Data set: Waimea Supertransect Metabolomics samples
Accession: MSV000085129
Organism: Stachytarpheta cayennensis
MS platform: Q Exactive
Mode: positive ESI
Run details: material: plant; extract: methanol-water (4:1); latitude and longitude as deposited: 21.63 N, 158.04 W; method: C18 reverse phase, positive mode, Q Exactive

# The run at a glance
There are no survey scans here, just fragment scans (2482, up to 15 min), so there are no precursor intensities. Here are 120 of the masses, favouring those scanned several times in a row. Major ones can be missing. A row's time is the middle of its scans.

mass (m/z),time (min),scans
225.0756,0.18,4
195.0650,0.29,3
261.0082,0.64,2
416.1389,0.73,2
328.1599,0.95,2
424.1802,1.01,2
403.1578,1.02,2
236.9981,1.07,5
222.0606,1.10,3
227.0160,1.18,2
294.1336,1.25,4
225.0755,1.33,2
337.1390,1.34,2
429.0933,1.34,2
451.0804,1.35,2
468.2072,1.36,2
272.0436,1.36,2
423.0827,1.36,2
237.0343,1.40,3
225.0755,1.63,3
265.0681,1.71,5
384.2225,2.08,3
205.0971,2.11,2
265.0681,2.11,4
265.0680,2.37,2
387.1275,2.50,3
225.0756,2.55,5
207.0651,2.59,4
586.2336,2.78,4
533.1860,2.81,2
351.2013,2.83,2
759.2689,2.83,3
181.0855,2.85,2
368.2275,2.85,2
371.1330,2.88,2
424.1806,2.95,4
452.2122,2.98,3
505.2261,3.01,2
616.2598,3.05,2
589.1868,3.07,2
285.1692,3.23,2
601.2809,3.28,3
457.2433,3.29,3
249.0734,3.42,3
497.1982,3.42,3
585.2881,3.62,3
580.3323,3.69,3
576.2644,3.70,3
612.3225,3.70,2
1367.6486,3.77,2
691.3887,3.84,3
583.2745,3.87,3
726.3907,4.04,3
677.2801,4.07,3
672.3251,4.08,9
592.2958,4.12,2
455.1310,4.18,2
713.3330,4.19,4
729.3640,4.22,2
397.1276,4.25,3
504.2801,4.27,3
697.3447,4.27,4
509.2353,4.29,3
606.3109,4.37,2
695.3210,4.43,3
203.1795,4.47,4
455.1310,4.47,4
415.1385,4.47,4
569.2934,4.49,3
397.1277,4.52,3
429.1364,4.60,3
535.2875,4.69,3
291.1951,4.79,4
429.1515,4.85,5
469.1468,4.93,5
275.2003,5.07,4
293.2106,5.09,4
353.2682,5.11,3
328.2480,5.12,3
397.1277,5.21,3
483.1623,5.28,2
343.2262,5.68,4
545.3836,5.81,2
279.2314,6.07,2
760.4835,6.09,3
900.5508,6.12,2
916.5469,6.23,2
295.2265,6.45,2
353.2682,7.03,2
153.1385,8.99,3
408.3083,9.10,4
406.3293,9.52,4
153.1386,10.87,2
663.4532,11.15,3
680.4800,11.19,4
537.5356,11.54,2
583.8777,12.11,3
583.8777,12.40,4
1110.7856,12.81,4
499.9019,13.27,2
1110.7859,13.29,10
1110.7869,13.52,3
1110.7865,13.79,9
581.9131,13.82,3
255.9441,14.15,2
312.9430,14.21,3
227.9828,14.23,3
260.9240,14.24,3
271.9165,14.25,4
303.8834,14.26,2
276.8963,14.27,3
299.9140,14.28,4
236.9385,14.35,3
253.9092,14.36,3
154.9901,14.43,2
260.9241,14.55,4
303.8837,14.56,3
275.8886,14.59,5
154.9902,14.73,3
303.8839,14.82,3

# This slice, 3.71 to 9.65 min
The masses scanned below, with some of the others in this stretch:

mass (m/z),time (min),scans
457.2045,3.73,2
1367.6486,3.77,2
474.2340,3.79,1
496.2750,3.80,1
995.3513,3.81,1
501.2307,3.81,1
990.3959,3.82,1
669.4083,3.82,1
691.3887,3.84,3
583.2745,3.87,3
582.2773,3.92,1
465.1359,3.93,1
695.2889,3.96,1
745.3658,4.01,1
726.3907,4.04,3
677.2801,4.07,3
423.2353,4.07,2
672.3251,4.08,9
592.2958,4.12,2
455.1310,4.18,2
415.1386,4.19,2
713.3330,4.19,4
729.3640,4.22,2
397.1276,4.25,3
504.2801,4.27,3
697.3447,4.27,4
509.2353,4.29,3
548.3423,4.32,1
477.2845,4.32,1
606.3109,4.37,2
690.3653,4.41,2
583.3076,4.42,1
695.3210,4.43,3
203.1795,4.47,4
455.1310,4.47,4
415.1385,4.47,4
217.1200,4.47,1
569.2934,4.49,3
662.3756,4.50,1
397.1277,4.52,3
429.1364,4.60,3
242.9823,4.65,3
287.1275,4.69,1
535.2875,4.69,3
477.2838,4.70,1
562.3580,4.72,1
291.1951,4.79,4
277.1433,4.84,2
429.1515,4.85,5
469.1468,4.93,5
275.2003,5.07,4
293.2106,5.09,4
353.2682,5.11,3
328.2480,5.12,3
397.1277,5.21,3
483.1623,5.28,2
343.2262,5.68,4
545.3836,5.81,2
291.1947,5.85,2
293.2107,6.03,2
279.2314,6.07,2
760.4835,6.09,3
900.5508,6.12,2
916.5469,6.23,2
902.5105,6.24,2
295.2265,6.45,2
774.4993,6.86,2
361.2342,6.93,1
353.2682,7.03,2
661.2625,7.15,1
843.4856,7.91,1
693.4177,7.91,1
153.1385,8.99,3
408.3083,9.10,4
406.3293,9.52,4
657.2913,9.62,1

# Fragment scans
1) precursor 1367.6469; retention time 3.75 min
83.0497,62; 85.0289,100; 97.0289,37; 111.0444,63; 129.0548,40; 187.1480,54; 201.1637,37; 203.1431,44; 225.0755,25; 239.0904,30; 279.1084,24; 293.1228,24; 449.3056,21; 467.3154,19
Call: Best ion formula, uncertain: C64H103O31+. Confidence 0.86.
Peak assignments: 83.0497 = C5H7O+; 85.0289 = C4H5O2+; 97.0289 = C5H5O2+; 111.0444 = C6H7O2+; 129.0548 = C6H9O3+; 187.1480 = C14H19+; 201.1637 = C15H21+; 203.1431 = C14H19O+; 225.0755 = C11H13O5+; 279.1084 = C11H19O8+; 293.1228 = C12H21O8+; 449.3056 = C30H41O3+; 467.3154 = C30H43O4+

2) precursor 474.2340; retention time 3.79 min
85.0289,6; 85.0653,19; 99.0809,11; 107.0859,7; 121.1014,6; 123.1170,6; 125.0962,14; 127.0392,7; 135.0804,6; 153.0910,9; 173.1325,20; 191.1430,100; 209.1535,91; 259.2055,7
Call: C22H36NO10+; most likely C22H32O10 as [M+NH4]+. No structure assigned. Confidence 0.95.
Peak assignments: 85.0289 = C4H5O2+; 85.0653 = C5H9O+; 99.0809 = C6H11O+; 107.0859 = C8H11+; 121.1014 = C9H13+; 123.1170 = C9H15+; 125.0962 = C8H13O+; 127.0392 = C6H7O3+; 135.0804 = C9H11O+; 153.0910 = C9H13O2+; 173.1325 = C13H17+; 191.1430 = C13H19O+; 209.1535 = C13H21O2+; 259.2055 = C18H27O+

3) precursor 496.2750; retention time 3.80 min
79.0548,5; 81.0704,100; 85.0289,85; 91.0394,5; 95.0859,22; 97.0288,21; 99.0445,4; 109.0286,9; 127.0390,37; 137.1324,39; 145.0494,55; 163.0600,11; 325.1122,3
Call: Tentatively Jasminoside N, CC(C)=CCCC(C)=CCOC1OC(COC2OC(CO)C(O)C(O)C2O)C(O)C(O)C1O or a related isomer (C22H38O11, [M+NH4]+). Confidence 0.51.
Peak assignments: 79.0548 = C6H7+; 81.0704 = C6H9+; 85.0289 = C4H5O2+; 91.0394 = C3H7O3+; 95.0859 = C7H11+; 97.0288 = C5H5O2+; 99.0445 = C5H7O2+; 109.0286 = C6H5O2+; 127.0390 = C6H7O3+; 137.1324 = C10H17+; 145.0494 = C6H9O4+; 163.0600 = C6H11O5+
Chance of each structure for C22H38O11 [M+NH4]+: Jasminoside N, CC(C)=CCCC(C)=CCOC1OC(COC2OC(CO)C(O)C(O)C2O)C(O)C(O)C1O (0.12); C=CC(C)(CCC=C(C)C)OC1OC(CO)C(OC2OC(CO)C(O)C(O)C2O)C(O)C1O (0.09); CC(C)=CCCC(C)=CCOC1OC(CO)C(OC2OC(CO)C(O)C(O)C2O)C(O)C1O (0.06); C=CC(C)(CCC=C(C)C)OC1OC(COC2OC(CO)C(O)C(O)C2O)C(O)C(O)C1O (in silico) (0.03); none of these (0.70)

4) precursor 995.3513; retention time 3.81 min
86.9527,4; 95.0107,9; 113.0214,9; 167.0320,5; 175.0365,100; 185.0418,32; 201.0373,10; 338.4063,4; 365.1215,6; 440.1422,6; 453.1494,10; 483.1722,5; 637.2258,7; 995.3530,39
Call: C48H60NaO21+; most likely C48H60O21 as [M+Na]+. No structure assigned. Confidence 0.92.
Peak assignments: 95.0107 = C3H4NaO2+; 113.0214 = C3H6NaO3+; 167.0320 = C6H8NaO4+; 175.0365 = C8H8NaO3+; 185.0418 = C6H10NaO5+; 201.0373 = C6H10NaO6+; 365.1215 = C16H22NaO8+; 453.1494 = C32H21O3+; 637.2258 = C32H38NaO12+; 995.3530 = C48H60NaO21+ precursor
Chance of each structure for C48H60O21 [M+Na]+: COc1cc(C(O)C(CO)Oc2c(OC)cc(C3OCC4C(c5cc(OC)c(OC(COC6OC(CO)C(O)C(O)C6O)C(O)c6ccc(O)c(OC)c6)c(OC)c5)OCC34)cc2OC)ccc1O (in silico) (0.09); COc1cc(C(O)C(CO)Oc2c(OC)cc(C3OCC4C(c5cc(OC)c(OC(CO)C(OC6OC(CO)C(O)C(O)C6O)c6ccc(O)c(OC)c6)c(OC)c5)OCC34)cc2OC)ccc1O (in silico) (0.03); none of these (0.88)

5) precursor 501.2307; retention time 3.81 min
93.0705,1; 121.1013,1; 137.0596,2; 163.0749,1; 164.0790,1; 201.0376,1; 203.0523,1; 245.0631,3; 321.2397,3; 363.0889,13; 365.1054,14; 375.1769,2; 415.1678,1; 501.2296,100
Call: Appears at about the same time as scan 3, and together they fit one molecule, C22H38O11, as [M+NH4]+ there and [M+Na]+ here. So this ion is probably C22H38NaO11+.
Peak assignments: 93.0705 = C7H9+; 121.1013 = C9H13+; 137.0596 = C8H9O2+; 163.0749 = C10H11O2+; 201.0376 = C6H10NaO6+; 203.0523 = C6H12NaO6+; 245.0631 = C8H14NaO7+; 321.2397 = C18H34NaO3+; 365.1054 = C12H22NaO11+; 501.2296 = C22H38NaO11+ precursor
Chance of each structure for C22H38O11 [M+Na]+: Jasminoside N, CC(C)=CCCC(C)=CCOC1OC(COC2OC(CO)C(O)C(O)C2O)C(O)C(O)C1O (0.09); CC(C)=CCCC(C)=CCOC1OC(CO)C(OC2OC(CO)C(O)C(O)C2O)C(O)C1O (0.06); none of these (0.85)

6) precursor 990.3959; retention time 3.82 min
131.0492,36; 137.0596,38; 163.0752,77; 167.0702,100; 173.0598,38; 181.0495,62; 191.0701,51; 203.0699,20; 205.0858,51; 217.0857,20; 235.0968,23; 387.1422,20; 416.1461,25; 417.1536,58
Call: Appears at about the same time as scan 4, and the two masses fit one molecule, C48H60O21, as [M+Na]+ there and [M+NH4]+ here. So this ion is probably C48H64NO21+.
Peak assignments: 131.0492 = C9H7O+; 137.0596 = C8H9O2+; 163.0752 = C10H11O2+; 167.0702 = C9H11O3+; 173.0598 = C11H9O2+; 181.0495 = C9H9O4+; 191.0701 = C11H11O3+; 203.0699 = C12H11O3+; 205.0858 = C12H13O3+; 217.0857 = C13H13O3+; 235.0968 = C13H15O4+; 416.1461 = C22H24O8+•; 417.1536 = C22H25O8+

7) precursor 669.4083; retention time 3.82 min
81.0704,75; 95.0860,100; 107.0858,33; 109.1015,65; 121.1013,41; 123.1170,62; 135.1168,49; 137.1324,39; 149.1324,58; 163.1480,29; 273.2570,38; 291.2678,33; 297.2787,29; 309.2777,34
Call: Composition C32H61O14+; not identified further. Confidence 0.93.
Peak assignments: 81.0704 = C6H9+; 95.0860 = C7H11+; 107.0858 = C8H11+; 109.1015 = C8H13+; 121.1013 = C9H13+; 123.1170 = C9H15+; 135.1168 = C10H15+; 137.1324 = C10H17+; 149.1324 = C11H17+; 163.1480 = C12H19+; 273.2570 = C20H33+; 291.2678 = C20H35O+; 297.2787 = C19H37O2+

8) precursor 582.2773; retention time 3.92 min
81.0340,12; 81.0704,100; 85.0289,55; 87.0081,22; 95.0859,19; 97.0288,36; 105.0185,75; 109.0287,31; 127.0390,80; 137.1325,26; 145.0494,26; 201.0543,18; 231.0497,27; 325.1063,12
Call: C25H44NO14+; most likely C25H40O14 as [M+NH4]+. No structure assigned. Confidence 0.97.
Peak assignments: 81.0340 = C5H5O+; 81.0704 = C6H9+; 85.0289 = C4H5O2+; 87.0081 = C3H3O3+; 95.0859 = C7H11+; 97.0288 = C5H5O2+; 105.0185 = C3H5O4+; 109.0287 = C6H5O2+; 127.0390 = C6H7O3+; 137.1325 = C10H17+; 145.0494 = C6H9O4+; 201.0543 = C12H9O3+; 231.0497 = C9H11O7+

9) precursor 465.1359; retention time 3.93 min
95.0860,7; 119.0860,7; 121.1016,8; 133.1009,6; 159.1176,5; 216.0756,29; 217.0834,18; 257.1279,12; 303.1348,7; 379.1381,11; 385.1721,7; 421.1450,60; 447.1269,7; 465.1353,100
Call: Composition C20H26NaO11+; not identified further. A better scan would help confirm this. Confidence 0.96.
Peak assignments: 95.0860 = C7H11+; 119.0860 = C9H11+; 121.1016 = C9H13+; 133.1009 = C10H13+; 159.1176 = C12H15+; 216.0756 = C11H13NaO3+•; 217.0834 = C11H14NaO3+; 379.1381 = C19H23O8+ (loss of CH3NaO3); 447.1269 = C20H24NaO10+ (loss of H2O); 465.1353 = C20H26NaO11+ precursor

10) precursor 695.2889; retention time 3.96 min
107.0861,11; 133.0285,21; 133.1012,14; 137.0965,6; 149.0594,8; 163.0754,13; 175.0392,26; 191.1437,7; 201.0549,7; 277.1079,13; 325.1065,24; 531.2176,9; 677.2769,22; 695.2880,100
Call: Small ions: 137.0965 C9H13O+, 133.1012 C10H13+, 107.0861 C8H11+.

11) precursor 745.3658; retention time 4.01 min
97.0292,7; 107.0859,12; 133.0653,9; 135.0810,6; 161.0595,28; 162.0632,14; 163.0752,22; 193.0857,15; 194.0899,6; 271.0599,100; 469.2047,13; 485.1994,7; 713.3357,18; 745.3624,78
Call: Small ions: 135.0810 C9H11O+, 107.0859 C8H11+.

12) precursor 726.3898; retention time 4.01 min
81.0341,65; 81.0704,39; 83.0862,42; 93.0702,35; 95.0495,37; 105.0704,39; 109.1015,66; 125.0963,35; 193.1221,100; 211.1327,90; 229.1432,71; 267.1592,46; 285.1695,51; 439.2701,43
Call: Best ion formula, uncertain: C33H60NO16+. Confidence 0.51.
Peak assignments: 81.0341 = C5H5O+; 81.0704 = C6H9+; 83.0862 = C6H11+; 93.0702 = C7H9+; 95.0495 = C6H7O+; 105.0704 = C8H9+; 109.1015 = C8H13+; 125.0963 = C8H13O+; 193.1221 = C12H17O2+; 211.1327 = C12H19O3+; 229.1432 = C12H21O4+; 267.1592 = C15H23O4+; 285.1695 = C15H25O5+; 439.2701 = C24H39O7+

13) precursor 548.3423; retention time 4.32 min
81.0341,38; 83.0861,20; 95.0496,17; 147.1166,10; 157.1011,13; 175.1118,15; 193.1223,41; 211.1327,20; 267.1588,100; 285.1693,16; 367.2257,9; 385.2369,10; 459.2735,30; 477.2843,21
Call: C27H50NO10+; most likely C27H46O10 as [M+NH4]+. No structure assigned. Confidence 0.90.
Peak assignments: 81.0341 = C5H5O+; 83.0861 = C6H11+; 95.0496 = C6H7O+; 147.1166 = C11H15+; 157.1011 = C12H13+; 175.1118 = C12H15O+; 193.1223 = C12H17O2+; 211.1327 = C12H19O3+; 267.1588 = C15H23O4+; 285.1693 = C15H25O5+; 385.2369 = C24H33O4+; 459.2735 = C27H39O6+; 477.2843 = C27H41O7+

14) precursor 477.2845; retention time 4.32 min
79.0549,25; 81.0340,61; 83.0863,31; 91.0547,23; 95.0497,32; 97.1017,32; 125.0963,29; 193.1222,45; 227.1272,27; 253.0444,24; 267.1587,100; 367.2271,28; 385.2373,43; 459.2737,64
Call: Composition C27H41O7+; not identified further. Confidence 0.97.
Peak assignments: 79.0549 = C6H7+; 81.0340 = C5H5O+; 83.0863 = C6H11+; 91.0547 = C7H7+; 95.0497 = C6H7O+; 97.1017 = C7H13+; 125.0963 = C8H13O+; 193.1222 = C12H17O2+; 227.1272 = C12H19O4+; 267.1587 = C15H23O4+; 367.2271 = C24H31O3+; 385.2373 = C24H33O4+ (loss of C3H8O3); 459.2737 = C27H39O6+ (loss of H2O)

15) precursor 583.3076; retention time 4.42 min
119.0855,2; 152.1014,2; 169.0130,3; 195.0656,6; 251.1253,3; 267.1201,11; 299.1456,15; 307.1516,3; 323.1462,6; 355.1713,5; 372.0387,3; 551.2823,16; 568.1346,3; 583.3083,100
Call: Losses from the precursor: CH4O to 551.2823. Small ions: 119.0855 C9H11+.

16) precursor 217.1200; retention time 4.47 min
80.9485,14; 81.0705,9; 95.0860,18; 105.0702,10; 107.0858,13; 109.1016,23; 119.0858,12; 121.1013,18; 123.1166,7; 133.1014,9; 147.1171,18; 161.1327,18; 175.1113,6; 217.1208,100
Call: Composition C12H18NaO2+; not identified further. Another ion of the same compound would help confirm this. Confidence 0.98.
Peak assignments: 81.0705 = C6H9+; 95.0860 = C7H11+; 105.0702 = C8H9+; 107.0858 = C8H11+; 109.1016 = C8H13+; 119.0858 = C9H11+ (loss of C3H7NaO2); 121.1013 = C9H13+ (loss of C3H5NaO2); 123.1166 = C9H15+ (loss of C3H3NaO2); 133.1014 = C10H13+ (loss of C2H5NaO2); 147.1171 = C11H15+ (loss of CH3NaO2); 175.1113 = C12H15O+; 217.1208 = C12H18NaO2+ precursor

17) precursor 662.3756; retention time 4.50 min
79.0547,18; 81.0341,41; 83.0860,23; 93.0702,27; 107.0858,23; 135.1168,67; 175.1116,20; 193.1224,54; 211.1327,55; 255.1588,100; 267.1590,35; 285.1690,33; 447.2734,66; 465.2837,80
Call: C32H56NO13+; most likely C32H52O13 as [M+NH4]+. No structure assigned. Confidence 0.92.
Peak assignments: 79.0547 = C6H7+; 81.0341 = C5H5O+; 83.0860 = C6H11+; 93.0702 = C7H9+; 107.0858 = C8H11+; 135.1168 = C10H15+; 175.1116 = C12H15O+; 193.1224 = C12H17O2+; 211.1327 = C12H19O3+; 255.1588 = C14H23O4+; 267.1590 = C15H23O4+; 285.1690 = C15H25O5+; 465.2837 = C26H41O7+

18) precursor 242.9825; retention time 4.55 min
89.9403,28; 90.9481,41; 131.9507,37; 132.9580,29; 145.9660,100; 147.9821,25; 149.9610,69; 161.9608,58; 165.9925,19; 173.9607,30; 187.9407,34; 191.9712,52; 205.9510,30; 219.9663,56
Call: Reads as inorganic or metal-containing ion. Confidence 0.80.

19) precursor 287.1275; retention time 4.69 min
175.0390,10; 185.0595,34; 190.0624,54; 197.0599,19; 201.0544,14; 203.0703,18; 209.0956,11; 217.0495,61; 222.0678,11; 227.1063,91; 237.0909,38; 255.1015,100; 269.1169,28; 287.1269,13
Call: Composition C17H19O4+; not identified further. Confidence 0.99.
Peak assignments: 175.0390 = C10H7O3+; 185.0595 = C12H9O2+; 190.0624 = C11H10O3+•; 197.0599 = C13H9O2+ (loss of C4H10O2); 201.0544 = C12H9O3+ (loss of C5H10O); 203.0703 = C12H11O3+ (loss of C5H8O); 209.0956 = C15H13O+ (loss of C2H6O3); 217.0495 = C12H9O4+ (loss of C5H10); 222.0678 = C15H10O2+•; 227.1063 = C15H15O2+ (loss of C2H4O2); 237.0909 = C16H13O2+; 255.1015 = C16H15O3+ (loss of CH4O); 269.1169 = C17H17O3+ (loss of H2O); 287.1269 = C17H19O4+ precursor

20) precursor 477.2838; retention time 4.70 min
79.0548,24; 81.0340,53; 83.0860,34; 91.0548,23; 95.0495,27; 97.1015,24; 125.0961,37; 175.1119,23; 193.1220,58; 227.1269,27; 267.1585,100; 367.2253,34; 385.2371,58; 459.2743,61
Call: Composition C27H41O7+; not identified further. Confidence 0.95.
Peak assignments: 79.0548 = C6H7+; 81.0340 = C5H5O+; 83.0860 = C6H11+; 91.0548 = C7H7+; 95.0495 = C6H7O+; 97.1015 = C7H13+; 125.0961 = C8H13O+; 175.1119 = C12H15O+; 193.1220 = C12H17O2+; 267.1585 = C15H23O4+; 385.2371 = C24H33O4+ (loss of C3H8O3); 459.2743 = C27H39O6+ (loss of H2O)

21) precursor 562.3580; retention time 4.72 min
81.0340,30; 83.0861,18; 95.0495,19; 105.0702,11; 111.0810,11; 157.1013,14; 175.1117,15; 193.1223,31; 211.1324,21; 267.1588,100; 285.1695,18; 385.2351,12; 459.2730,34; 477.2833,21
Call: C28H52NO10+; most likely C28H48O10 as [M+NH4]+. No structure assigned. Confidence 0.95.
Peak assignments: 81.0340 = C5H5O+; 83.0861 = C6H11+; 95.0495 = C6H7O+; 105.0702 = C8H9+; 111.0810 = C7H11O+; 157.1013 = C12H13+; 175.1117 = C12H15O+; 193.1223 = C12H17O2+; 211.1324 = C12H19O3+; 267.1588 = C15H23O4+; 285.1695 = C15H25O5+

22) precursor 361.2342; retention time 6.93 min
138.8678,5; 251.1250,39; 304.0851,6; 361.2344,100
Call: C20H34NaO4+; most likely C20H34O4 as [M+Na]+. No structure assigned. Confidence 0.76.
Peak assignments: 251.1250 = C12H20NaO4+; 361.2344 = C20H34NaO4+ precursor

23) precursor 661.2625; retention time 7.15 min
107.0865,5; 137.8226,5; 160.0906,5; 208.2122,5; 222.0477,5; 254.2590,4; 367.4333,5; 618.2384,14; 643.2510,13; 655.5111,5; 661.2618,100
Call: Composition C36H38N4NaO7+; not identified further. Another ion of the same compound would help confirm this.

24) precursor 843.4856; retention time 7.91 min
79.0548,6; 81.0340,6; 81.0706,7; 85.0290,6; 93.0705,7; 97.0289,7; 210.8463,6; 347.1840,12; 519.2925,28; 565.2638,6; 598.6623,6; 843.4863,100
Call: Small ions: 97.0289 C5H5O2+, 93.0705 C7H9+, 85.0290 C4H5O2+, 81.0340 C5H5O+, 79.0548 C6H7+.

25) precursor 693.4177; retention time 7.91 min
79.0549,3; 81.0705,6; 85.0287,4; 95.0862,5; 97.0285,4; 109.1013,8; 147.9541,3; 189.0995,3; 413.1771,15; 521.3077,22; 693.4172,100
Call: Small ions: 109.1013 C8H13+, 97.0285 C5H5O2+, 85.0287 C4H5O2+.

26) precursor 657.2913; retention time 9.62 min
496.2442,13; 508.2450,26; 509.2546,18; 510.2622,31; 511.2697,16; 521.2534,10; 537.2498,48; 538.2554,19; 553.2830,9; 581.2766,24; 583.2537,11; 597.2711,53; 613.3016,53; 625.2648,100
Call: C36H41N4O8+; most likely C36H40N4O8 as [M+H]+. No structure assigned. Confidence 0.92. Likely class: Tetrapyrroles and derivatives.
Peak assignments: 496.2442 = C27H34N3O6+; 508.2450 = C28H34N3O6+; 521.2534 = C31H37O7+; 581.2766 = C34H37N4O5+ (loss of C2H4O3); 597.2711 = C34H37N4O6+ (loss of C2H4O2); 613.3016 = C35H41N4O6+ (loss of CO2); 625.2648 = C35H37N4O7+ (loss of CH4O)

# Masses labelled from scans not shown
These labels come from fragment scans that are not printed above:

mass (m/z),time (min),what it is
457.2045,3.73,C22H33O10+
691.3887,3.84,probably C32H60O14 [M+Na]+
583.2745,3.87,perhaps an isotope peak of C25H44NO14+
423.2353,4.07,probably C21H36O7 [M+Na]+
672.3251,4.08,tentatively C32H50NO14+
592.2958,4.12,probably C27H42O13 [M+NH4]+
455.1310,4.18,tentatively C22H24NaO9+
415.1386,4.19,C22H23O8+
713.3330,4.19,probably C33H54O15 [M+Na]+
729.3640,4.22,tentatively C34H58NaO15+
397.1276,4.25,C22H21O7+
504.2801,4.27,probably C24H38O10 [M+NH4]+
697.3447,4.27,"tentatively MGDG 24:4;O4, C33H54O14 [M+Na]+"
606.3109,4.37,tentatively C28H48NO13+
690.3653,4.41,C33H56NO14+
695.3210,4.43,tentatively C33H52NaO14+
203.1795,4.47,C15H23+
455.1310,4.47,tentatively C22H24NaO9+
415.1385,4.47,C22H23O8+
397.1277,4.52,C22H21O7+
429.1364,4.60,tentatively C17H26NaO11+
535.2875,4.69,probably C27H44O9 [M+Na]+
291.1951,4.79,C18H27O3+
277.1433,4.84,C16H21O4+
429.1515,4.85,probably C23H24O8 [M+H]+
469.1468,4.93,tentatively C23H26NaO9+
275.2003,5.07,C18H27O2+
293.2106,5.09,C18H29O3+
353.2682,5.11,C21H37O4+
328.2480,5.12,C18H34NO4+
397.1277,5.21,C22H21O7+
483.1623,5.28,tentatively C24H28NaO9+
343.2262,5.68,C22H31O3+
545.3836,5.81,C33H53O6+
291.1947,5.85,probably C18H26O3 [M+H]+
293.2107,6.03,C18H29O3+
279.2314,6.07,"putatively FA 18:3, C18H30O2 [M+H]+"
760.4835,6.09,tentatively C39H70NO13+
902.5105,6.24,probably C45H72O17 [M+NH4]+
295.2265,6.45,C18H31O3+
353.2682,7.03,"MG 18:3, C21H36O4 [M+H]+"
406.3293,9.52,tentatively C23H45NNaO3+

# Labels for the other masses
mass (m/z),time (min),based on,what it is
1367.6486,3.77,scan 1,tentatively C64H103O31+
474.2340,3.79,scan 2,probably C22H32O10 [M+NH4]+
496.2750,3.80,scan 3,"tentatively Jasminoside N or an isomer, C22H38O11 [M+NH4]+"
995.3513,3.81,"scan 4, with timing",probably [M+Na]+ of the molecule that gives 990.3959 (C48H60O21)
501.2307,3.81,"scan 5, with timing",probably [M+Na]+ of the molecule that gives 496.2750 (tentatively Jasminoside N or an isomer)
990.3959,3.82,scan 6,probably C48H60O21 [M+NH4]+
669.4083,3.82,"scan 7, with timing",probably [M+H]+ of the molecule that gives 691.3887 (C32H60O14)
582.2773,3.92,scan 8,probably C25H40O14 [M+NH4]+
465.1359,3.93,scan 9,probably C20H26NaO11+
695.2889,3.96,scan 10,unknown
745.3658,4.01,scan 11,unknown
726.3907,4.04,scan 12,tentatively C33H60NO16+
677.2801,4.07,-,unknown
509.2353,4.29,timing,probably [M+Na]+ of the molecule that gives 504.2801 (C24H38O10)
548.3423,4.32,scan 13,probably C27H46O10 [M+NH4]+
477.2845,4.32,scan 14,C27H41O7+
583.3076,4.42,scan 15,unknown
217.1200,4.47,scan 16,probably C12H18NaO2+
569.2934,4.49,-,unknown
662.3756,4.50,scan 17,probably C32H52O13 [M+NH4]+
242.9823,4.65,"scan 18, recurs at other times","probably an inorganic or metal-containing ion (perhaps background, or a peak's tail)"
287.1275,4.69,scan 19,C17H19O4+
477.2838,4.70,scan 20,C27H41O7+
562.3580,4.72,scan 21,probably C28H48O10 [M+NH4]+
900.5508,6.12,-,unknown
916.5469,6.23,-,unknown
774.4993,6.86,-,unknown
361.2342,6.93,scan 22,probably C20H34O4 [M+Na]+
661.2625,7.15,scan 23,probably C36H38N4NaO7+
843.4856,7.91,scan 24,unknown
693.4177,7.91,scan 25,unknown
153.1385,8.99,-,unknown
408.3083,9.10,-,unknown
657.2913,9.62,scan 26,probably C36H40N4O8 [M+H]+

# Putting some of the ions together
- At 3.80 min, 2 masses probably come from one molecule, tentatively Jasminoside N or an isomer (C22H38O11): 496.2750 [M+NH4]+ and 501.2307 [M+Na]+.
- At 3.82 min, 2 masses probably come from one molecule, C48H60O21: 990.3959 [M+NH4]+ and 995.3513 [M+Na]+.
- At 3.84 min, 2 masses probably come from one molecule, C32H60O14: 691.3887 [M+Na]+ and 669.4083 [M+H]+.
- At 4.27 min, 2 masses probably come from one molecule, C24H38O10: 504.2801 [M+NH4]+ and 509.2353 [M+Na]+.